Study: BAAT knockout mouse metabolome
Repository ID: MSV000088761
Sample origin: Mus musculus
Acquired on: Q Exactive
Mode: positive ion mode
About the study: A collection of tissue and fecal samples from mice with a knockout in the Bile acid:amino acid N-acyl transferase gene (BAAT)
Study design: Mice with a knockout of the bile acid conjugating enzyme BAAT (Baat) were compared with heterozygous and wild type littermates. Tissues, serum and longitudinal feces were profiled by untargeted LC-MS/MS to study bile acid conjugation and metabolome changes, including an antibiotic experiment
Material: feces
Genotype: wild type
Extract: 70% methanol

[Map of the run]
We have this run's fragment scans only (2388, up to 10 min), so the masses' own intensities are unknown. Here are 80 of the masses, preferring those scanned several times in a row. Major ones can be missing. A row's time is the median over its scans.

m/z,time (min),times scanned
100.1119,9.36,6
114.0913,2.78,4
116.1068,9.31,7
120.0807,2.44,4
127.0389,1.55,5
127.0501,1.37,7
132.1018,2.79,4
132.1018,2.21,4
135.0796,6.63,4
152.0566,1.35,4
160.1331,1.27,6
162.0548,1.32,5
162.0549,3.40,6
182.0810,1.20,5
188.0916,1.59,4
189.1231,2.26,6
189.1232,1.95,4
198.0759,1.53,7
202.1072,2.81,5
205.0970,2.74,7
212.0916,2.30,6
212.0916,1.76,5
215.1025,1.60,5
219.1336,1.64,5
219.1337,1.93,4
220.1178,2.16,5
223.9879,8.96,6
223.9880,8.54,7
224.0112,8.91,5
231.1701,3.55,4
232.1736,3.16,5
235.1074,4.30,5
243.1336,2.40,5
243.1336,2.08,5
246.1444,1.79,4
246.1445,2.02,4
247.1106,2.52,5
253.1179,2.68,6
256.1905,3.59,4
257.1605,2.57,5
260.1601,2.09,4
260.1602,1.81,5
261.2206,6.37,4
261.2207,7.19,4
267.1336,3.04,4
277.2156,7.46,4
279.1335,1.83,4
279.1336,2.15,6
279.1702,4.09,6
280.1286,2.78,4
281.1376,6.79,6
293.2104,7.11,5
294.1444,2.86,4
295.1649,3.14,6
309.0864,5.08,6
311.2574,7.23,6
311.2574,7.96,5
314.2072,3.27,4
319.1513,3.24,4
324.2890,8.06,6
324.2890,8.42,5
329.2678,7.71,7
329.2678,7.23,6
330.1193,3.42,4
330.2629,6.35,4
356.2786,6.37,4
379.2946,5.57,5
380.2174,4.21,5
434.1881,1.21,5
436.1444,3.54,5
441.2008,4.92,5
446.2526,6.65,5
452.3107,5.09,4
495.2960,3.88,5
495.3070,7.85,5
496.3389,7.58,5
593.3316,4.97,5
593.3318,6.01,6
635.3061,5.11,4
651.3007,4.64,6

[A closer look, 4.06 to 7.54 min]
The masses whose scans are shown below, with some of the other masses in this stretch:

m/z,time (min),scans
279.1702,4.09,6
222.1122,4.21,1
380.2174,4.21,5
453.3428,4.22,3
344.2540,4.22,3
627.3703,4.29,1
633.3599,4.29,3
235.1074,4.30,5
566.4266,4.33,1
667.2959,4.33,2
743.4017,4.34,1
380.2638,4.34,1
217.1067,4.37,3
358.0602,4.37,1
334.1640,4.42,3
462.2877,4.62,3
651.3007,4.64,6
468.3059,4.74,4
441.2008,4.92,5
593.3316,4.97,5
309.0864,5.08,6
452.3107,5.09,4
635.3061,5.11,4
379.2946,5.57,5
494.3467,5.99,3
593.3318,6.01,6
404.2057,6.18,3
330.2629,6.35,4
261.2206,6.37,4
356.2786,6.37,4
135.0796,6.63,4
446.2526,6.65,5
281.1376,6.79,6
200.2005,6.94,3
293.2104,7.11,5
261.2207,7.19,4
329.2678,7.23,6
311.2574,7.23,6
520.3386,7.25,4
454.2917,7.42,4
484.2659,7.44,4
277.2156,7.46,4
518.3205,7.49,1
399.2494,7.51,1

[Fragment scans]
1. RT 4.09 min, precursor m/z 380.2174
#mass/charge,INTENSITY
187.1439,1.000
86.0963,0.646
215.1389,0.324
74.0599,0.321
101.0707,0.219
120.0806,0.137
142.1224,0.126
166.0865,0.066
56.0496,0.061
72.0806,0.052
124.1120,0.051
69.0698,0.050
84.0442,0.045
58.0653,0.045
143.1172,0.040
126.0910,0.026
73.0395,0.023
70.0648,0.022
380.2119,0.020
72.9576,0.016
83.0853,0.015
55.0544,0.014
Likely formula C19H29N3O5 ([M+H]+, ion C19H30N3O5+). Confidence 0.99. Likely class: Polypeptides.
Chance of each structure for C19H29N3O5 [M+H]+:
Thr-Ile-Phe, CCC(C)C(NC(=O)C(N)C(C)O)C(=O)NC(Cc1ccccc1)C(=O)O: 44%
Thr-Leu-Phe, CC(C)CC(NC(=O)C(N)C(C)O)C(=O)NC(Cc1ccccc1)C(=O)O: 7%
other: 49%
Fragment ions:
56.0496 = C3H6N+
58.0653 = C3H8N+
69.0698 = C5H9+
72.0806 = C4H10N+
74.0599 = C3H8NO+
84.0442 = C4H6NO+
86.0963 = C5H12N+
101.0707 = C4H9N2O+
120.0806 = C8H10N+
124.1120 = C8H14N+
142.1224 = C8H16NO+
143.1172 = C7H15N2O+
166.0865 = C9H12NO2+
187.1439 = C9H19N2O2+ loss of C10H11NO3
215.1389 = C10H19N2O3+ loss of C9H11NO2

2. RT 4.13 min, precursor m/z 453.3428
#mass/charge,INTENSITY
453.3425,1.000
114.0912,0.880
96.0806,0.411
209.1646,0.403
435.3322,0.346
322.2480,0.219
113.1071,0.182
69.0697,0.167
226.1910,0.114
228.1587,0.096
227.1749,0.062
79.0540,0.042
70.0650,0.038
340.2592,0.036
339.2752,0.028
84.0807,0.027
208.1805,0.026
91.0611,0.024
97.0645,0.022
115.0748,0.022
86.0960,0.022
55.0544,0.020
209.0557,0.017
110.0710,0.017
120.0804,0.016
The ion is C24H45N4O4+. Confidence 0.99. Likely class: Lactams.
Fragment ions:
69.0697 = C5H9+
70.0650 = C4H8N+
79.0540 = C6H7+
96.0806 = C6H10N+
113.1071 = C6H13N2+
114.0912 = C6H12NO+
209.1646 = C12H21N2O+
226.1910 = C12H24N3O+
227.1749 = C12H23N2O2+
228.1587 = C12H22NO3+
322.2480 = C18H32N3O2+ loss of C6H13NO2
340.2592 = C18H34N3O3+ loss of C6H11NO
435.3322 = C24H43N4O3+ loss of H2O
453.3425 = C24H45N4O4+ (precursor)

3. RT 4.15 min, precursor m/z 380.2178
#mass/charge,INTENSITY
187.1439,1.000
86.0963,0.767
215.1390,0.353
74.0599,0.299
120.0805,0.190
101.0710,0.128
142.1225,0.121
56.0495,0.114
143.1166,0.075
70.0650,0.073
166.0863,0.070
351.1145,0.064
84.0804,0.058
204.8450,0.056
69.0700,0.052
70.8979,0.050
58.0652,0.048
Likely formula C19H29N3O5 ([M+H]+, ion C19H30N3O5+). Confidence 0.98. Likely class: Polypeptides.
Chance of each structure for C19H29N3O5 [M+H]+:
Thr-Ile-Phe, CCC(C)C(NC(=O)C(N)C(C)O)C(=O)NC(Cc1ccccc1)C(=O)O: 44%
Thr-Leu-Phe, CC(C)CC(NC(=O)C(N)C(C)O)C(=O)NC(Cc1ccccc1)C(=O)O: 7%
other: 49%
Fragment ions:
56.0495 = C3H6N+
58.0652 = C3H8N+
69.0700 = C5H9+
70.0650 = C4H8N+
74.0599 = C3H8NO+
84.0804 = C5H10N+
86.0963 = C5H12N+
101.0710 = C4H9N2O+
120.0805 = C8H10N+
142.1225 = C8H16NO+
166.0863 = C9H12NO2+
187.1439 = C9H19N2O2+ loss of C10H11NO3
215.1390 = C10H19N2O3+ loss of C9H11NO2

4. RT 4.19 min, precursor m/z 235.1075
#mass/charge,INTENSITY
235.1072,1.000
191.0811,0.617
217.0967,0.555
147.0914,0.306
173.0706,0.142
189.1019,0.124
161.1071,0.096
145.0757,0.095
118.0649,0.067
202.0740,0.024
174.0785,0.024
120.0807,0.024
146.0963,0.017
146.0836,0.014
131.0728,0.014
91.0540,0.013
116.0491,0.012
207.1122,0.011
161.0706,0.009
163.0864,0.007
The ion is C12H15N2O3+. Confidence 1.00. Likely class: Diazanaphthalenes.
Fragment ions:
118.0649 = C8H8N+ loss of C4H7NO3
145.0757 = C9H9N2+ loss of C3H6O3
147.0914 = C9H11N2+ loss of C3H4O3
161.1071 = C10H13N2+ loss of C2H2O3
173.0706 = C10H9N2O+ loss of C2H6O2
189.1019 = C11H13N2O+ loss of CH2O2
191.0811 = C10H11N2O2+ loss of C2H4O
217.0967 = C12H13N2O2+ loss of H2O
235.1072 = C12H15N2O3+ (precursor)

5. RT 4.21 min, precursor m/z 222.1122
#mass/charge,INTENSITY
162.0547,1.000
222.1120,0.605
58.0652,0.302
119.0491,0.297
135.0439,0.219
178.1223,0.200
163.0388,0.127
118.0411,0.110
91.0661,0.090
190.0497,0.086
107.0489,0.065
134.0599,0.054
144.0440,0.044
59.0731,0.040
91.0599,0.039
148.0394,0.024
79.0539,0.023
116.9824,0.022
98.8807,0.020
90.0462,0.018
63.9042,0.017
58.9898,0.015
The ion is C12H16NO3+. Confidence 0.98.
Fragment ions:
58.0652 = C3H8N+ loss of C9H8O3
107.0489 = C7H7O+ loss of C5H9NO2
118.0411 = C8H6O+•
119.0491 = C8H7O+ loss of C4H9NO2
134.0599 = C8H8NO+ loss of C4H8O2
135.0439 = C8H7O2+ loss of C4H9NO
144.0440 = C9H6NO+
162.0547 = C9H8NO2+ loss of C3H8O
163.0388 = C9H7O3+ loss of C3H9N
178.1223 = C11H16NO+ loss of CO2
222.1120 = C12H16NO3+ (precursor)

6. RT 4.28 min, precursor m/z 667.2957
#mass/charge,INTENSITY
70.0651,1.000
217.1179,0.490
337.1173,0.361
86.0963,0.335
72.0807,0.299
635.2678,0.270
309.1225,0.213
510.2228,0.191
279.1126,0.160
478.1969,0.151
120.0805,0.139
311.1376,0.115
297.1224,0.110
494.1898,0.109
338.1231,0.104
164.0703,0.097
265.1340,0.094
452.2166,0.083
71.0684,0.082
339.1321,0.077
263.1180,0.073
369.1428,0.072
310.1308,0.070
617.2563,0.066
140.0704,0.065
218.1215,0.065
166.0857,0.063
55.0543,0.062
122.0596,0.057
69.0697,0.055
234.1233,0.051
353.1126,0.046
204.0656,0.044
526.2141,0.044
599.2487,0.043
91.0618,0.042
Best ion formula, uncertain: C34H43N4O10+. Confidence 0.69.
Fragment ions:
55.0543 = C4H7+
69.0697 = C5H9+
70.0651 = C4H8N+
72.0807 = C4H10N+
86.0963 = C5H12N+
120.0805 = C8H10N+
122.0596 = C7H8NO+
140.0704 = C7H10NO2+
164.0703 = C9H10NO2+
166.0857 = C9H12NO2+
204.0656 = C11H10NO3+
217.1179 = C9H17N2O4+
234.1233 = C12H16N3O2+
263.1180 = C17H15N2O+
265.1340 = C17H17N2O+
279.1126 = C17H15N2O2+
297.1224 = C17H17N2O3+
309.1225 = C18H17N2O3+
311.1376 = C18H19N2O3+
337.1173 = C19H17N2O4+
339.1321 = C19H19N2O4+
353.1126 = C19H17N2O5+
369.1428 = C20H21N2O5+
452.2166 = C25H30N3O5+
478.1969 = C26H28N3O6+ loss of C8H15NO4
494.1898 = C26H28N3O7+ loss of C8H15NO3
510.2228 = C27H32N3O7+ loss of C7H11NO3
599.2487 = C33H35N4O7+
635.2678 = C33H39N4O9+ loss of CH4O

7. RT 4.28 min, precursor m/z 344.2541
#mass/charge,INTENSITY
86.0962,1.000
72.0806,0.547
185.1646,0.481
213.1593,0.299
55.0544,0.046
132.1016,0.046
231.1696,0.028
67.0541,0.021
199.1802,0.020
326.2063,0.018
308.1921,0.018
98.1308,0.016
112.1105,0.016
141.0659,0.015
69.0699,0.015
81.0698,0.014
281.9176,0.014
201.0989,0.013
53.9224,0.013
Likely formula C17H33N3O4 ([M+H]+, ion C17H34N3O4+). Confidence 0.98. Likely class: Polypeptides.
Chance of each structure for C17H33N3O4 [M+H]+:
Val-Ile-Ile, CCC(C)C(NC(=O)C(NC(=O)C(N)C(C)C)C(C)CC)C(=O)O: 6%
Val-Ile-Leu, CCC(C)C(NC(=O)C(N)C(C)C)C(=O)NC(CC(C)C)C(=O)O: 4%
Val-Leu-Ile, CCC(C)C(NC(=O)C(CC(C)C)NC(=O)C(N)C(C)C)C(=O)O: 3%
other: 87%
Fragment ions:
55.0544 = C4H7+
72.0806 = C4H10N+
86.0962 = C5H12N+
132.1016 = C6H14NO2+
185.1646 = C10H21N2O+ loss of C7H13NO3
213.1593 = C11H21N2O2+ loss of C6H13NO2

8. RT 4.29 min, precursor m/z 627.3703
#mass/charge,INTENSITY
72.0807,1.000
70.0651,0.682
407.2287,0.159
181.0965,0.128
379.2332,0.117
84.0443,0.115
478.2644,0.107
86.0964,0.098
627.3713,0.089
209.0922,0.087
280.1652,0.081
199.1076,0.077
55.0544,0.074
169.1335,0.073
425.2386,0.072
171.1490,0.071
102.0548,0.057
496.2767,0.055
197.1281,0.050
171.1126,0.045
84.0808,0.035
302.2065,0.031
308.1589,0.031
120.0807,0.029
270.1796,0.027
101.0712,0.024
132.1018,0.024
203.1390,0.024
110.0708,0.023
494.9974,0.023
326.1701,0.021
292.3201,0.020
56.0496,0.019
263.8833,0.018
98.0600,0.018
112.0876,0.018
Likely formula C29H50N6O9 ([M+H]+, ion C29H51N6O9+). Confidence 0.78.
Chance of each structure for C29H50N6O9 [M+H]+:
CC(C)CC(NC(=O)C(C)NC(=O)C(NC(=O)C(NC(=O)C1CCCN1C(=O)C(N)CCC(=O)O)C(C)C)C(C)C)C(=O)O (in silico): 12%
other: 88%
Fragment ions:
55.0544 = C4H7+
70.0651 = C4H8N+
72.0807 = C4H10N+
84.0443 = C4H6NO+
86.0964 = C5H12N+
102.0548 = C4H8NO2+
169.1335 = C9H17N2O+
171.1126 = C8H15N2O2+
171.1490 = C9H19N2O+
181.0965 = C9H13N2O2+
197.1281 = C10H17N2O2+
199.1076 = C9H15N2O3+
209.0922 = C10H13N2O3+
280.1652 = C14H22N3O3+
407.2287 = C20H31N4O5+
425.2386 = C20H33N4O6+
478.2644 = C23H36N5O6+ loss of C6H15NO3
496.2767 = C23H38N5O7+ loss of C6H13NO2
627.3713 = C29H51N6O9+ (precursor)

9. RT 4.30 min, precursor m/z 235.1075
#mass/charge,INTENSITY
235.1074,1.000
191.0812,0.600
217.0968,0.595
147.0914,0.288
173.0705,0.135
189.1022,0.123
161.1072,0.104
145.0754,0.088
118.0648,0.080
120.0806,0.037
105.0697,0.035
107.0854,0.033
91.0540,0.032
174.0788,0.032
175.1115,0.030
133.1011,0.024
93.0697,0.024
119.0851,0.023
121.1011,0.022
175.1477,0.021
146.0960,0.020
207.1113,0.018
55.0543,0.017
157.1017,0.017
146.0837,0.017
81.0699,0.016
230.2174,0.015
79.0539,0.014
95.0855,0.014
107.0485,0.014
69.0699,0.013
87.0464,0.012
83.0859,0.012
Tentatively 4-(2-hydroxyethyl)-6,7-dimethyl-1H-quinoxaline-2,3-dione, Cc1cc2[nH]c(=O)c(=O)n(CCO)c2cc1C (C12H14N2O3, [M+H]+). Confidence 0.58.
Chance of each structure for C12H14N2O3 [M+H]+:
4-(2-hydroxyethyl)-6,7-dimethyl-1H-quinoxaline-2,3-dione, Cc1cc2[nH]c(=O)c(=O)n(CCO)c2cc1C: 58%
other: 42%
Fragment ions:
91.0540 = C7H7+ loss of C5H8N2O3
105.0697 = C8H9+ loss of C4H6N2O3
107.0854 = C8H11+ loss of C4H4N2O3
118.0648 = C8H8N+ loss of C4H7NO3
120.0806 = C8H10N+ loss of C4H5NO3
133.1011 = C10H13+ loss of C2H2N2O3
145.0754 = C9H9N2+ loss of C3H6O3
147.0914 = C9H11N2+ loss of C3H4O3
161.1072 = C10H13N2+ loss of C2H2O3
173.0705 = C10H9N2O+ loss of C2H6O2
189.1022 = C11H13N2O+ loss of CH2O2
191.0812 = C10H11N2O2+ loss of C2H4O
217.0968 = C12H13N2O2+ loss of H2O
235.1074 = C12H15N2O3+ (precursor)

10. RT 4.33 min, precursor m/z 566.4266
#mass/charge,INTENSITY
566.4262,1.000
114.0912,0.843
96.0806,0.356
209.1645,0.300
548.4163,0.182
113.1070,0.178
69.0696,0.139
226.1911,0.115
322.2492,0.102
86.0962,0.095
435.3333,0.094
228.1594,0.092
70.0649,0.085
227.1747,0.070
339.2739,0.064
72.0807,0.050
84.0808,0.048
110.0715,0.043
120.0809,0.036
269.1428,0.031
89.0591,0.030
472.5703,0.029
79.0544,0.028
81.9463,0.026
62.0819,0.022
Best ion formula, uncertain: C30H56N5O5+. Confidence 0.59. Likely class: Lactams.
Chance of each structure for C30H55N5O5 [M+H]+:
O=C1CCCCCNC(=O)CCCCCNC(=O)CCCCCNC(=O)CCCCCNC(=O)CCCCCN1: 48%
other: 52%
Fragment ions:
69.0696 = C5H9+
70.0649 = C4H8N+
72.0807 = C4H10N+
84.0808 = C5H10N+
86.0962 = C5H12N+
96.0806 = C6H10N+
110.0715 = C5H8N3+
113.1070 = C6H13N2+
114.0912 = C6H12NO+
120.0809 = C8H10N+
209.1645 = C12H21N2O+
226.1911 = C12H24N3O+
227.1747 = C12H23N2O2+
228.1594 = C12H22NO3+
322.2492 = C18H32N3O2+
339.2739 = C18H35N4O2+
435.3333 = C24H43N4O3+ loss of C6H13NO2
548.4163 = C30H54N5O4+ loss of H2O
566.4262 = C30H56N5O5+ (precursor)

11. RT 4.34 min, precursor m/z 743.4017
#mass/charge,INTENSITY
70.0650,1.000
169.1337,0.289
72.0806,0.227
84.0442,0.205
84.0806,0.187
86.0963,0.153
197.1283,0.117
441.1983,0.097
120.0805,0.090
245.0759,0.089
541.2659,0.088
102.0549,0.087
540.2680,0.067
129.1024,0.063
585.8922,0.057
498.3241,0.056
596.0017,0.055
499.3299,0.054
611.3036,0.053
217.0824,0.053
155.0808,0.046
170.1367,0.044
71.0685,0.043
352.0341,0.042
Likely formula C33H55N7O12 ([M+H]+, ion C33H56N7O12+). The selected precursor is its M+1 isotope peak. Confidence 0.79.

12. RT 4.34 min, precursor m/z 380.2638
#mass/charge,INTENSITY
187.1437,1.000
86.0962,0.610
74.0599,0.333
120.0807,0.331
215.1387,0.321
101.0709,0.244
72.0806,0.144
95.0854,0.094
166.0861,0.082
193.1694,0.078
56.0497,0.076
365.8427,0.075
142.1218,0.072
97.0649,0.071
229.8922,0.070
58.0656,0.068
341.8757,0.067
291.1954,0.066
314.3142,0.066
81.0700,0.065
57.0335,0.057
Best ion formula, uncertain: C18H38NO7+. This scan alone may not settle the call.

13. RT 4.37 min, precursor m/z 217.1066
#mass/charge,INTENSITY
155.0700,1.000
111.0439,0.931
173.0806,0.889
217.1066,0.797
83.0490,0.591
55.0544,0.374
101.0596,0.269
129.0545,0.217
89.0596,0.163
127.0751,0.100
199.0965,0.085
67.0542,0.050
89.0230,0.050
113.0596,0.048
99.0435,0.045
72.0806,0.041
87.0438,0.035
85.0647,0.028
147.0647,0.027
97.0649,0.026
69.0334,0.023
Likely formula C10H16O5 ([M+H]+, ion C10H17O5+). Confidence 0.88.
Fragment ions:
55.0544 = C4H7+ loss of C6H10O5
67.0542 = C5H7+ loss of C5H10O5
83.0490 = C5H7O+ loss of C5H10O4
89.0230 = C3H5O3+ loss of C7H12O2
89.0596 = C4H9O2+ loss of C6H8O3
99.0435 = C5H7O2+ loss of C5H10O3
101.0596 = C5H9O2+ loss of C5H8O3
111.0439 = C6H7O2+ loss of C4H10O3
113.0596 = C6H9O2+ loss of C4H8O3
127.0751 = C7H11O2+ loss of C3H6O3
129.0545 = C6H9O3+ loss of C4H8O2
155.0700 = C8H11O3+ loss of C2H6O2
173.0806 = C8H13O4+ loss of C2H4O
199.0965 = C10H15O4+ loss of H2O
217.1066 = C10H17O5+ (precursor)

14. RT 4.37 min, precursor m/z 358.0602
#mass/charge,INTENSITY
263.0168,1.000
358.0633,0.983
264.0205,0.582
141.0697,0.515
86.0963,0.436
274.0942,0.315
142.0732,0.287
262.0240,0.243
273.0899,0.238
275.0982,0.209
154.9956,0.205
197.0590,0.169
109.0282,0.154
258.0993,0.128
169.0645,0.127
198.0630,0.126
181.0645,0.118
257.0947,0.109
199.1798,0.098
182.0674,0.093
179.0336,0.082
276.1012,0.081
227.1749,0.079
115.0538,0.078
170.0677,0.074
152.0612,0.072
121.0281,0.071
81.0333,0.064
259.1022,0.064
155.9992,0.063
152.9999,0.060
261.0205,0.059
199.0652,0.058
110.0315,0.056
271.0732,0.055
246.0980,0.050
Reads as metal adduct ion. Confidence 0.66.

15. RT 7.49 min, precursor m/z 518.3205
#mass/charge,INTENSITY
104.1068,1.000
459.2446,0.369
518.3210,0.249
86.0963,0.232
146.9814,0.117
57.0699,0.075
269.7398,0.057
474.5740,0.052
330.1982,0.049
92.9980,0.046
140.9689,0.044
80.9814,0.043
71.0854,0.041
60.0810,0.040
LPC 16:0, C24H50NO7P, [M+Na]+ (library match). (lysophosphatidylcholine).
Fragment ions:
57.0699 = C4H9+
60.0810 = C3H10N+
71.0854 = C5H11+
86.0963 = C5H12N+
104.1068 = C5H14NO+
146.9814 = C2H5NaO4P+
518.3210 = C24H50NNaO7P+ (precursor)

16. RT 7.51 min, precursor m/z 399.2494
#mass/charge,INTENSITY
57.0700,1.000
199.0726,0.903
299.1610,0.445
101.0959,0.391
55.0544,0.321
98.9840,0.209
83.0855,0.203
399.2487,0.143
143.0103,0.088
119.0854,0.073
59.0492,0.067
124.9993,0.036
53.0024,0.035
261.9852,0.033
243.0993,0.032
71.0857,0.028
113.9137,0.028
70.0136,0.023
[M+H]+ of C18H39O7P: Tri(butoxyethyl)phosphate, CCCCOCCOP(=O)(OCCOCCCC)OCCOCCCC. Confidence 0.97. Likely class: Organic phosphoric acids and derivatives.
Chance of each structure for C18H39O7P [M+H]+:
Tri(butoxyethyl)phosphate, CCCCOCCOP(=O)(OCCOCCCC)OCCOCCCC: 97%
other: 3%
Fragment ions:
55.0544 = C4H7+
57.0700 = C4H9+
59.0492 = C3H7O+
83.0855 = C6H11+
98.9840 = H4O4P+
101.0959 = C6H13O+
119.0854 = C9H11+
143.0103 = C2H8O5P+
199.0726 = C6H16O5P+
299.1610 = C12H28O6P+ loss of C6H12O
399.2487 = C18H40O7P+ (precursor)

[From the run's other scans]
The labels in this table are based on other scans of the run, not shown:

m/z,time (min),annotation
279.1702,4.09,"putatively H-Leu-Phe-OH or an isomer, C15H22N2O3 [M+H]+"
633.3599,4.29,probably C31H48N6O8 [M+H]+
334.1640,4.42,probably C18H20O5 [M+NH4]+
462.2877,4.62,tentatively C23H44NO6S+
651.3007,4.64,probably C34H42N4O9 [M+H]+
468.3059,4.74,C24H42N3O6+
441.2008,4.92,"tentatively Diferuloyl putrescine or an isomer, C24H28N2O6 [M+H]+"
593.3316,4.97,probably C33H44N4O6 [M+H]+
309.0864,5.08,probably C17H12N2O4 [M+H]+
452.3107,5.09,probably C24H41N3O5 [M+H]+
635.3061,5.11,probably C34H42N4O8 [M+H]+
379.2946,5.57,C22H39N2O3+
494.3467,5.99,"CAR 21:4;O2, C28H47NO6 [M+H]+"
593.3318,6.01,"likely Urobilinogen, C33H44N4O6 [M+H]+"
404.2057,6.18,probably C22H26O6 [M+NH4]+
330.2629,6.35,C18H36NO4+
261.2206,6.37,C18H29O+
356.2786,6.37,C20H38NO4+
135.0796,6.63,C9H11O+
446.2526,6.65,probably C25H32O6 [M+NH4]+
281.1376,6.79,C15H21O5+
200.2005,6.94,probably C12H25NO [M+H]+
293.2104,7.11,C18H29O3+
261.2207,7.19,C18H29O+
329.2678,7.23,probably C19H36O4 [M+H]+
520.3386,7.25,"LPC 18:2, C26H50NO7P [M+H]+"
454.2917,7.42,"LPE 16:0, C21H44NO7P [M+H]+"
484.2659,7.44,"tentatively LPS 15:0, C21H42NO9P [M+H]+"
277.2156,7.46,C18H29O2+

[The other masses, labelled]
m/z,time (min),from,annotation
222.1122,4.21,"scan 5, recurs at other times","C12H16NO3+ (perhaps background, or a peak's tail)"
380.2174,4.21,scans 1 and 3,probably C19H29N3O5 [M+H]+
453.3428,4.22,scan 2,C24H45N4O4+
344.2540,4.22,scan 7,probably C17H33N3O4 [M+H]+
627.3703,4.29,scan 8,probably C29H50N6O9 [M+H]+
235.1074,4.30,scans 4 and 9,"tentatively 4-(2-hydroxyethyl)-6,7-dimethyl-1H-quinoxaline-2,3-dione, C12H14N2O3 [M+H]+"
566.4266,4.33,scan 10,tentatively C30H56N5O5+
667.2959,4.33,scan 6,tentatively C34H43N4O10+
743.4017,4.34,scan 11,perhaps an isotope peak of C33H56N7O12+
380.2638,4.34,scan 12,tentatively C18H38NO7+
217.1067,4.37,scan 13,probably C10H16O5 [M+H]+
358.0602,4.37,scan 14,probably a metal adduct ion
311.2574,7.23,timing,probably [M+H-H2O]+ of the molecule that gives 329.2678 (C19H36O4)
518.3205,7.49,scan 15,"putatively LPC 16:0, C24H50NO7P [M+Na]+"
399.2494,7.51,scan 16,"Tri(butoxyethyl)phosphate, C18H39O7P [M+H]+, usually a lab contaminant"

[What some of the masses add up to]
- At 7.23 min, 2 masses probably come from one molecule, C19H36O4: 329.2678 [M+H]+ and 311.2574 [M+H-H2O]+.